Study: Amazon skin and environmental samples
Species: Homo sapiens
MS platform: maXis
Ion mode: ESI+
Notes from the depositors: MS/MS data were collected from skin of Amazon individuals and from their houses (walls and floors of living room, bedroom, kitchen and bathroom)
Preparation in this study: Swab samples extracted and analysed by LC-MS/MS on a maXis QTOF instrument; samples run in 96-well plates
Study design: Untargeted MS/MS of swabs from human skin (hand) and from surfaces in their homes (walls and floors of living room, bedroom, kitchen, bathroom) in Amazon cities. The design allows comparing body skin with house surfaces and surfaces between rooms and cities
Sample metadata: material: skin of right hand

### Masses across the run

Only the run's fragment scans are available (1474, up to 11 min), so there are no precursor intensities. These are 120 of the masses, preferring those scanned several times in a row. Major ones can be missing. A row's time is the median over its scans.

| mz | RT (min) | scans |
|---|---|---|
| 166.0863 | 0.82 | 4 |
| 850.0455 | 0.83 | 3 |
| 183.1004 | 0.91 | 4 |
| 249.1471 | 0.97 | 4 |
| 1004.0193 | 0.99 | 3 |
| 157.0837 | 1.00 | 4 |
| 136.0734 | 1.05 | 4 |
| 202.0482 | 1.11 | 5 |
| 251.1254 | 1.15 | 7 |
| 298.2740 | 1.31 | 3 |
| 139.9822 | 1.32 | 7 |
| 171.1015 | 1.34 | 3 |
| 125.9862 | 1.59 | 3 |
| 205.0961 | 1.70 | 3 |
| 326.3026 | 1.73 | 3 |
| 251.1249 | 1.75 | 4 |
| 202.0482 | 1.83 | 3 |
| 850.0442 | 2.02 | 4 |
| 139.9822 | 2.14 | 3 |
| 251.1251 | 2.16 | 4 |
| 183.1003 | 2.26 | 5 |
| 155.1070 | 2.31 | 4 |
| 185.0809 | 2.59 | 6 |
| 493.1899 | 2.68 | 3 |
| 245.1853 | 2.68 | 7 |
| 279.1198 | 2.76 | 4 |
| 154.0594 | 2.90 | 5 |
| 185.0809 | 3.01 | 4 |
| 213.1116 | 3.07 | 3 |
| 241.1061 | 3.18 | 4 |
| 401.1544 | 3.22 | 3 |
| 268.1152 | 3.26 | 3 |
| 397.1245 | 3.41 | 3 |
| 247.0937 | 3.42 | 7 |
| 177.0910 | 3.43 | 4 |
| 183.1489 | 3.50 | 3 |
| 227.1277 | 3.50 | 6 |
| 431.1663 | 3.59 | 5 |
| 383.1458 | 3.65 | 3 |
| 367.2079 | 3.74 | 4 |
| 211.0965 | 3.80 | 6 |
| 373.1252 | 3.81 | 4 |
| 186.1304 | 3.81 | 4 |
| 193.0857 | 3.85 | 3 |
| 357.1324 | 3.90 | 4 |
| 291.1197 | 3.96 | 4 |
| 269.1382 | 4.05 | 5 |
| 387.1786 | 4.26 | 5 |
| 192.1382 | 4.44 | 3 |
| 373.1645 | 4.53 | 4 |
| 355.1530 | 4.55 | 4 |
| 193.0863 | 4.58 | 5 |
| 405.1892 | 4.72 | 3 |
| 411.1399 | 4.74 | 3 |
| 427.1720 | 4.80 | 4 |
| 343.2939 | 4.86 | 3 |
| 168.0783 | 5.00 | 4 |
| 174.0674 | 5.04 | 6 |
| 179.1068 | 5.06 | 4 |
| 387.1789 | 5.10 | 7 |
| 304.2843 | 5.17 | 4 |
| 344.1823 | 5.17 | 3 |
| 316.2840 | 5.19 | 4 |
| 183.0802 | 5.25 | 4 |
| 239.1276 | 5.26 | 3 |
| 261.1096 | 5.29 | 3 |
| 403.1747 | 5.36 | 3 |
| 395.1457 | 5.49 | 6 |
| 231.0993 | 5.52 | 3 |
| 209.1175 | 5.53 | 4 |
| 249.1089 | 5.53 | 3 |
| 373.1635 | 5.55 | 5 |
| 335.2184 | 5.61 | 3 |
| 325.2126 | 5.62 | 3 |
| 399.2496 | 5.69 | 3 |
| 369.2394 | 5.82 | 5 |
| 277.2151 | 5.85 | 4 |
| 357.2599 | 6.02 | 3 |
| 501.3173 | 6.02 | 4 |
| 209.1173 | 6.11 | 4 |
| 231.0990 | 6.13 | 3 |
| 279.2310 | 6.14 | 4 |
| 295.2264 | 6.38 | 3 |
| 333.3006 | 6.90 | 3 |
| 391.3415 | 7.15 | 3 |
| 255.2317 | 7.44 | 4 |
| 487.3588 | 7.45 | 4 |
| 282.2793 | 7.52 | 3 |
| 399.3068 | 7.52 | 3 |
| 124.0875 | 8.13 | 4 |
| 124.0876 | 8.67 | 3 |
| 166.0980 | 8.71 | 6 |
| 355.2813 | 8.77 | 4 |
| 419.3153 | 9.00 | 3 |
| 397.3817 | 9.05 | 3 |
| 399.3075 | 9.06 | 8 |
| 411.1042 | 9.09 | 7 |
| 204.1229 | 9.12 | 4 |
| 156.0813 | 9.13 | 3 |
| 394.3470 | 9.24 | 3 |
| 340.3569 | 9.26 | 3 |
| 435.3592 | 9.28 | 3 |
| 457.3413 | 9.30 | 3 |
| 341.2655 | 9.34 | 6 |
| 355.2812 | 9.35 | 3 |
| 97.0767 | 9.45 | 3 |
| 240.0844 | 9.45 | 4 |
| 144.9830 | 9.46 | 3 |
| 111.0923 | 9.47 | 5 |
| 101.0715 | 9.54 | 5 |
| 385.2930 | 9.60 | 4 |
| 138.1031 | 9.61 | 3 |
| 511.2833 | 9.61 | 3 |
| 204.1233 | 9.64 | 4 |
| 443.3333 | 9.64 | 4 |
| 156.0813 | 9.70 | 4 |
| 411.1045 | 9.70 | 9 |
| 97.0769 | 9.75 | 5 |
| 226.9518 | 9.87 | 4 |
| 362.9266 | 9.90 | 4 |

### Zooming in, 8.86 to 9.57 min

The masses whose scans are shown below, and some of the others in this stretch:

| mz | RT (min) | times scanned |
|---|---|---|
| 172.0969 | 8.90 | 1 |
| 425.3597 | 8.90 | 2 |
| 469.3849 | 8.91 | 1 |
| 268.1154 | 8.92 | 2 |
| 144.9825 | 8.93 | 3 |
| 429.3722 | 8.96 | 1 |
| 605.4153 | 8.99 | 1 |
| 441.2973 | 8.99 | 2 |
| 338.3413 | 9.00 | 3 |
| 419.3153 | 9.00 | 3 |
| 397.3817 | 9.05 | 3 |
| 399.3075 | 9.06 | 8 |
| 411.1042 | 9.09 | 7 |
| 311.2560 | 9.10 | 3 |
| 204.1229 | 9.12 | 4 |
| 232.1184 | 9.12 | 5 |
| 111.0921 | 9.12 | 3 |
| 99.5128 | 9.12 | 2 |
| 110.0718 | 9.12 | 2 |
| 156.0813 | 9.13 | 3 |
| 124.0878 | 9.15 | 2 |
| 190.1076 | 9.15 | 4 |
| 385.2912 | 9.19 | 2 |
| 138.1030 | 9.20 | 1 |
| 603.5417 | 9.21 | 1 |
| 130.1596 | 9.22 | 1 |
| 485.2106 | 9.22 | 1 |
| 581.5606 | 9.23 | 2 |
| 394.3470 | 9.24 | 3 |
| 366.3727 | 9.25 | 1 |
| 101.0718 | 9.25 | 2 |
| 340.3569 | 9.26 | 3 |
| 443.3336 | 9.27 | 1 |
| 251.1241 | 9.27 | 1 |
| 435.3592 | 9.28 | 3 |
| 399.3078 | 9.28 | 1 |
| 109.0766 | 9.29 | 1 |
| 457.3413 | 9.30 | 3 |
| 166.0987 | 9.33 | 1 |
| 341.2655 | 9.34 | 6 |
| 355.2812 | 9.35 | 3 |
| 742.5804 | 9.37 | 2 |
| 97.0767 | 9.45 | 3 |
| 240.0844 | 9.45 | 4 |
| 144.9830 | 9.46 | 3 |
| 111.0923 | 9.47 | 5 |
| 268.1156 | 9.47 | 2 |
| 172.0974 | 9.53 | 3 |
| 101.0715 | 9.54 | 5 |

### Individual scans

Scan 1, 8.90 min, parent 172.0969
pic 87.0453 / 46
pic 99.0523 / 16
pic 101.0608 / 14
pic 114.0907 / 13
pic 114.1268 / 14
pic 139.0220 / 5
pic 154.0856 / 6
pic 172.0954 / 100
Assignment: Tentative composition C8H14NO3+. A better scan would help confirm this.

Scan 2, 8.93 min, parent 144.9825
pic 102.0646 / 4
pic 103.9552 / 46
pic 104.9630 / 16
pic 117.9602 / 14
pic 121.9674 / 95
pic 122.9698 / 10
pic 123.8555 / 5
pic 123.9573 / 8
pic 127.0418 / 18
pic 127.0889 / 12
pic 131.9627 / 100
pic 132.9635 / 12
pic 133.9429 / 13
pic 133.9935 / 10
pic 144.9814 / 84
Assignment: Probably not a sample metabolite as such: iron adduct ion, FeC3H7NO2+. A better scan would help confirm this.

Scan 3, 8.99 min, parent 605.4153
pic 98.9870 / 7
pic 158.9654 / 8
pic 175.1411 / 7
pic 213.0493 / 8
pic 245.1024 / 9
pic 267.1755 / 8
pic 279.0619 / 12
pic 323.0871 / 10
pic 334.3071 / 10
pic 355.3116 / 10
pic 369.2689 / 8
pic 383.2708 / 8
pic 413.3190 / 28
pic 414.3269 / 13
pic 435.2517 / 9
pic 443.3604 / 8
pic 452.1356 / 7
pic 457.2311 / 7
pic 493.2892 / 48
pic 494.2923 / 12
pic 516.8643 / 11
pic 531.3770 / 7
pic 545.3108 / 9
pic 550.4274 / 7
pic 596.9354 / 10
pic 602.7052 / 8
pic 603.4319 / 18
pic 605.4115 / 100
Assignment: Neutral losses: C6H10O5 to 443.3604.

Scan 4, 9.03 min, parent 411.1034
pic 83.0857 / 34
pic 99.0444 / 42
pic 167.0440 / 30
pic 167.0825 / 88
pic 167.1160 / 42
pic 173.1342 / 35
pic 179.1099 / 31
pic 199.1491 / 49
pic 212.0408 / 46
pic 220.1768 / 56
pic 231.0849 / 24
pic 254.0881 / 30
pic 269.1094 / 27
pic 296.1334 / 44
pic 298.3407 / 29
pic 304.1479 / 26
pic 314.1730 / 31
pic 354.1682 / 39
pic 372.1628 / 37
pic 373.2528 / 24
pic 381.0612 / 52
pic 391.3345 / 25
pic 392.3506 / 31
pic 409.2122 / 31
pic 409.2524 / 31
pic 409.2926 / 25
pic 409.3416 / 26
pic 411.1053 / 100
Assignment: Low-mass fragments fit 99.0444 C5H7O2+, 83.0857 C6H11+.

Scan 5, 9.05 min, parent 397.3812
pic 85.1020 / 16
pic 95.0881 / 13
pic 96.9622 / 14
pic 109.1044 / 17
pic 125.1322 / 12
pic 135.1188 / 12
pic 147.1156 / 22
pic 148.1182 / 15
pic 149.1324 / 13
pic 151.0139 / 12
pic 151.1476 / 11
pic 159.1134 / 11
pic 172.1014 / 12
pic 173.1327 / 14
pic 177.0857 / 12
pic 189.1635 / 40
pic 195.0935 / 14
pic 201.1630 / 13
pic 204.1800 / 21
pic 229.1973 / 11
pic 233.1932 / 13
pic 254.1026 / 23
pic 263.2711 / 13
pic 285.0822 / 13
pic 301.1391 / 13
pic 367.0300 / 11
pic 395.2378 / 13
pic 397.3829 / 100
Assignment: Low-mass fragments fit 173.1327 C13H17+, 151.1476 C11H19+, 149.1324 C11H17+, 125.1322 C9H17+, 85.1020 C6H13+.

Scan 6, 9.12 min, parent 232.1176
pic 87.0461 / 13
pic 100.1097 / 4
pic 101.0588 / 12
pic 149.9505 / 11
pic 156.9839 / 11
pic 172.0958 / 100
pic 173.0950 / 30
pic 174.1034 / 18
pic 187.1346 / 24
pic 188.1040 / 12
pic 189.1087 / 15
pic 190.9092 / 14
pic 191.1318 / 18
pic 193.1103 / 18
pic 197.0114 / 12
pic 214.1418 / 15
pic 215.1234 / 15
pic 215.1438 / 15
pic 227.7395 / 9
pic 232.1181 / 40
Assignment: Ion formula C10H18NO5+; adduct and structure open. A better scan would help confirm this.

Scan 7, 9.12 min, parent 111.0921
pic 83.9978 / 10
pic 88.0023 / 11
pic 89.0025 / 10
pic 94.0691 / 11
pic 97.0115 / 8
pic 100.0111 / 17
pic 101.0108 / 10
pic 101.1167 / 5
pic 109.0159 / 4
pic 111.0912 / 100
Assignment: Tentative composition C6H11N2+. A better scan would help confirm this.

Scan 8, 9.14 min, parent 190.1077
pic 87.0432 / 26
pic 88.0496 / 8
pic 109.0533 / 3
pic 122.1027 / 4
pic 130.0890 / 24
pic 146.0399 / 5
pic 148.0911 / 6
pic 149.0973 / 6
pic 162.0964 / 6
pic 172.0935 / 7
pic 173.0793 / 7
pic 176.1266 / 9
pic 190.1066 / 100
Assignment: Ion formula C8H16NO4+; adduct and structure open.

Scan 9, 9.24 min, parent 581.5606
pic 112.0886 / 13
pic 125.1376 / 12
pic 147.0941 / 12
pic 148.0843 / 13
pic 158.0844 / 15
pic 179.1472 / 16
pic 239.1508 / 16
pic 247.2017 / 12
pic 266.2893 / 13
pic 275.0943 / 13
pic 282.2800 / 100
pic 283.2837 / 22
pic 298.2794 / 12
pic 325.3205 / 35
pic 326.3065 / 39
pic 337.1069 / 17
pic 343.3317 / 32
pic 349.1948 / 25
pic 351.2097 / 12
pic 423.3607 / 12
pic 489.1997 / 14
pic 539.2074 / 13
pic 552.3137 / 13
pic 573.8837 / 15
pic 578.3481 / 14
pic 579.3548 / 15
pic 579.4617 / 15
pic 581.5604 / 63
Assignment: Tentative formulas, best first: C36H73N2O3+ 0.26.

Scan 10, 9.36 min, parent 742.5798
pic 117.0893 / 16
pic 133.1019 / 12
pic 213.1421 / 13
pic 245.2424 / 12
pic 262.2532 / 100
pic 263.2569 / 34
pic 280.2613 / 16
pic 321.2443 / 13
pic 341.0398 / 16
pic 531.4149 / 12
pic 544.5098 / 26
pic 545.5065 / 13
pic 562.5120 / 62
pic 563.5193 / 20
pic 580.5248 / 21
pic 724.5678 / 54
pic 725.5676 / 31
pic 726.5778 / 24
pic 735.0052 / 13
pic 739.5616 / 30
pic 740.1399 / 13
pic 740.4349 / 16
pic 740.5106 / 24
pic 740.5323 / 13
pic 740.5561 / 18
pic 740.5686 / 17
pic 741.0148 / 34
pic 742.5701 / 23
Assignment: A weak lead: HexCer 36:2;O3, C42H79NO9, [M+H]+.

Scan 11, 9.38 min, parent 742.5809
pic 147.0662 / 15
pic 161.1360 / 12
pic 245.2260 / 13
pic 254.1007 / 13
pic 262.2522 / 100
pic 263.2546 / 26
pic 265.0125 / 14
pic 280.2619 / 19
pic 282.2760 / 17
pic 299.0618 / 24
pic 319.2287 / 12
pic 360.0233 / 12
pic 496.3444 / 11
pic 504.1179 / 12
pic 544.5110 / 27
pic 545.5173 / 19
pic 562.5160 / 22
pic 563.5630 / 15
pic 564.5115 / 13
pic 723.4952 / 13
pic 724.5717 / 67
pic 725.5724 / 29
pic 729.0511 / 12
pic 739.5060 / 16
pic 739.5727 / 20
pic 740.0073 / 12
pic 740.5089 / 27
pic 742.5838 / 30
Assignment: Probably HexCer 36:2;O3, C42H79NO9, as [M+H]+.
Annotated peaks:
- 147.0662 C6H11O4+
- 245.2260 C18H29+
- 254.1007 C12H16NO5+
- 262.2522 C18H32N+
- 280.2619 C18H34NO+
- 319.2287 C20H31O3+
- 544.5110 C36H66NO2+
- 562.5160 C36H68NO3+
- 724.5717 C42H78NO8+ (H2O lost)
- 742.5838 C42H80NO9+ precursor

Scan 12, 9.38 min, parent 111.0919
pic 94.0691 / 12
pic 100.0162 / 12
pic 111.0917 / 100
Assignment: Tentative composition C6H11N2+. A better scan would help confirm this.

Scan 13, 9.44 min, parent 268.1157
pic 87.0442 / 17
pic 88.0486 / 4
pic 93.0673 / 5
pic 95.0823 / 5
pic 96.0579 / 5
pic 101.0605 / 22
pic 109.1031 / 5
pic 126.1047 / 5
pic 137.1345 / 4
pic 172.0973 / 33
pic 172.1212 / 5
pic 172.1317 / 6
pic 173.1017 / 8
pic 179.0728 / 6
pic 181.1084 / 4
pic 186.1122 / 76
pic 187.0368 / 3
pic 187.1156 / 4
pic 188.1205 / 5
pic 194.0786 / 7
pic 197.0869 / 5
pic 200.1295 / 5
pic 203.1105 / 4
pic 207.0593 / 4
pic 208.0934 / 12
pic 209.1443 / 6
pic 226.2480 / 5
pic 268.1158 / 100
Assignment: C11H19NNaO5+; most likely C11H19NO5 as [M+Na]+. No structure assigned. A better scan would help confirm this.
Ranked candidates for C11H19NO5 [M+Na]+:
- CC(=O)OCCCN(CCOC(C)=O)C(C)=O (in silico) (8%)
- 2-(2-propanoyloxypropanoylamino)ethyl propanoate, CCC(=O)OCCNC(=O)C(C)OC(=O)CC (3%)
- something else (89%)
Annotated peaks:
- 87.0442 C4H7O2+
- 101.0605 C5H9O2+
- 172.0973 C8H14NO3+ (C3H5NaO2 lost)
- 186.1122 C9H16NO3+ (C2H3NaO2 lost)
- 194.0786 C8H13NNaO3+ (C3H6O2 lost)
- 208.0934 C9H15NNaO3+ (C2H4O2 lost)
- 268.1158 C11H19NNaO5+ precursor

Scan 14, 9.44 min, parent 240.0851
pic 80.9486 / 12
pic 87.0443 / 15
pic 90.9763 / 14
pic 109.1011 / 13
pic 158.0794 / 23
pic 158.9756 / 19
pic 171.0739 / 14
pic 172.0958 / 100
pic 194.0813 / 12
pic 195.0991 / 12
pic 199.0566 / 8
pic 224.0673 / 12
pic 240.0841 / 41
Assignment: Low-mass fragments fit 109.1011 C8H13+, 87.0443 C4H7O2+.

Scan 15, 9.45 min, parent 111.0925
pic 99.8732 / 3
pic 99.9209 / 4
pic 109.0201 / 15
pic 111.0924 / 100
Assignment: Tentative composition C6H11N2+. A better scan would help confirm this.

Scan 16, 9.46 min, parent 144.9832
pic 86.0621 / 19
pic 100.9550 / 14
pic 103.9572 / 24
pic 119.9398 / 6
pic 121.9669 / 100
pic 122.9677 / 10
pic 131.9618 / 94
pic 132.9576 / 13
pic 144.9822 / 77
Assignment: Reads as inorganic or metal-containing ion.

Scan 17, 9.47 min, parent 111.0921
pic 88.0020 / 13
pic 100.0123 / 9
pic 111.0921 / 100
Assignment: Tentative composition C6H11N2+. A better scan would help confirm this.

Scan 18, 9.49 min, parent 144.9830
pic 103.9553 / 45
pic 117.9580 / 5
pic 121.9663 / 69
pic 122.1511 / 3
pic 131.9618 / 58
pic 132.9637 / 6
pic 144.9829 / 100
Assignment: Reads as inorganic or metal-containing ion.

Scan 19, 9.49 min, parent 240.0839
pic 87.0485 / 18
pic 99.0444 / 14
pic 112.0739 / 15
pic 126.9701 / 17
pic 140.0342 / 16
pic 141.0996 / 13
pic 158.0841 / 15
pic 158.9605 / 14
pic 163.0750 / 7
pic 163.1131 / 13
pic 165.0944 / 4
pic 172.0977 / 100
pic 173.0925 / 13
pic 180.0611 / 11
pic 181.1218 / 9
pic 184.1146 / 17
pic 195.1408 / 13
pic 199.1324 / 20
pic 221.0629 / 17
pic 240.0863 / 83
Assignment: Low-mass fragments fit 172.0977 C8H14NO3+, 99.0444 C5H7O2+.

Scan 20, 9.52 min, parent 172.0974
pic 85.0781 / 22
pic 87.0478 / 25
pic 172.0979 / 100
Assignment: Tentative composition C8H14NO3+. A better scan would help confirm this.

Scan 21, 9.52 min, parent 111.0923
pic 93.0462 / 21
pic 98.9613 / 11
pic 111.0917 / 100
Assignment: Tentative composition C6H11N2+. A better scan would help confirm this.

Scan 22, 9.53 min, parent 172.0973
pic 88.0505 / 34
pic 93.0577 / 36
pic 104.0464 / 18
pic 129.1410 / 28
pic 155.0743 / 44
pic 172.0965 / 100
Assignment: C8H14NO3+; most likely C8H13NO3 as [M+H]+. No structure assigned.

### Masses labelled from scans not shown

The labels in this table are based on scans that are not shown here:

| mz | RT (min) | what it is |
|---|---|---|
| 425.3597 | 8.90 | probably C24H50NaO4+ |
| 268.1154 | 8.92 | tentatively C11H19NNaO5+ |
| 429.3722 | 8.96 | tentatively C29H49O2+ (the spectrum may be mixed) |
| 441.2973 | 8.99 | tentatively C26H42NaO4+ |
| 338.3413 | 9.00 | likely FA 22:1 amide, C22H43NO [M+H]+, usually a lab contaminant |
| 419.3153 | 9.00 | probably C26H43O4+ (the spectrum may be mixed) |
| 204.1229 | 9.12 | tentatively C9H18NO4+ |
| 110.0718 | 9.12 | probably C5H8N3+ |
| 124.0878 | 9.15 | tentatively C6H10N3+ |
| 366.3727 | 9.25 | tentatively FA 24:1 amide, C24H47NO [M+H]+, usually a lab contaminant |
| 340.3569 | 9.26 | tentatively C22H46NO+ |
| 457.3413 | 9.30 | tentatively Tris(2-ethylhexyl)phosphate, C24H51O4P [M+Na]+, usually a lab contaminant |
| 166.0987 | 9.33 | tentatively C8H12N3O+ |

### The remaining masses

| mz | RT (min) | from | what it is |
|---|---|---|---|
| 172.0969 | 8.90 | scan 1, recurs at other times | tentatively C8H14NO3+ (perhaps background, or a peak's tail) |
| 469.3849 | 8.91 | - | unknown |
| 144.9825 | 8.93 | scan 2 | probably an iron adduct ion |
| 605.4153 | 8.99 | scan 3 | unknown |
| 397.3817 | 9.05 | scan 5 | unknown |
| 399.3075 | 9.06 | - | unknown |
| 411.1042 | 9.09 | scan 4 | unknown |
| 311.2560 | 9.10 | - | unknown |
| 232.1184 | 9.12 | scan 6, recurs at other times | probably C10H18NO5+ (perhaps background, or a peak's tail) |
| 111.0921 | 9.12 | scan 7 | tentatively C6H11N2+ |
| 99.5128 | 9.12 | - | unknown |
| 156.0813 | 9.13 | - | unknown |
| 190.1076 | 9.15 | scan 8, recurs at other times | probably C8H16NO4+ (perhaps background, or a peak's tail) |
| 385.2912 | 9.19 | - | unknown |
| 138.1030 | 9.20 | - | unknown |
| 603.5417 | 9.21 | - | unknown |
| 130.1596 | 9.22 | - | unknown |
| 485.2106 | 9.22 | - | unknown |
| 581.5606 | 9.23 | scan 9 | unknown |
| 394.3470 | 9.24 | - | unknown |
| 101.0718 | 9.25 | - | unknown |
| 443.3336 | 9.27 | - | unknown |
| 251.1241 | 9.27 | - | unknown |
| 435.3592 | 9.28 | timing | probably [M+H]+ of the molecule that gives 457.3413 (tentatively Tris(2-ethylhexyl)phosphate), usually a lab contaminant |
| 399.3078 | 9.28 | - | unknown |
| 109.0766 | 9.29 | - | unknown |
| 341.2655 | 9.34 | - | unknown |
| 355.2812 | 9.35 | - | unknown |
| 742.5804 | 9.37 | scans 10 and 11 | likely HexCer 36:2;O3, C42H79NO9 [M+H]+ |
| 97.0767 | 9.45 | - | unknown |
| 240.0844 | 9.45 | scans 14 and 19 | unknown |
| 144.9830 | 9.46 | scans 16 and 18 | probably an inorganic or metal-containing ion |
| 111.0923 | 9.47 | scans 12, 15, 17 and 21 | tentatively C6H11N2+ |
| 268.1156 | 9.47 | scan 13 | probably C11H19NO5 [M+Na]+ |
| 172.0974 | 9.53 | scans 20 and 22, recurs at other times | probably C8H13NO3 [M+H]+ (perhaps background, or a peak's tail) |
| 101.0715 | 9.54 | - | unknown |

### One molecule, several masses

- At 9.30 min, 2 masses probably come from one molecule, tentatively Tris(2-ethylhexyl)phosphate (C24H51O4P), usually a lab contaminant: 457.3413 [M+Na]+ and 435.3592 [M+H]+.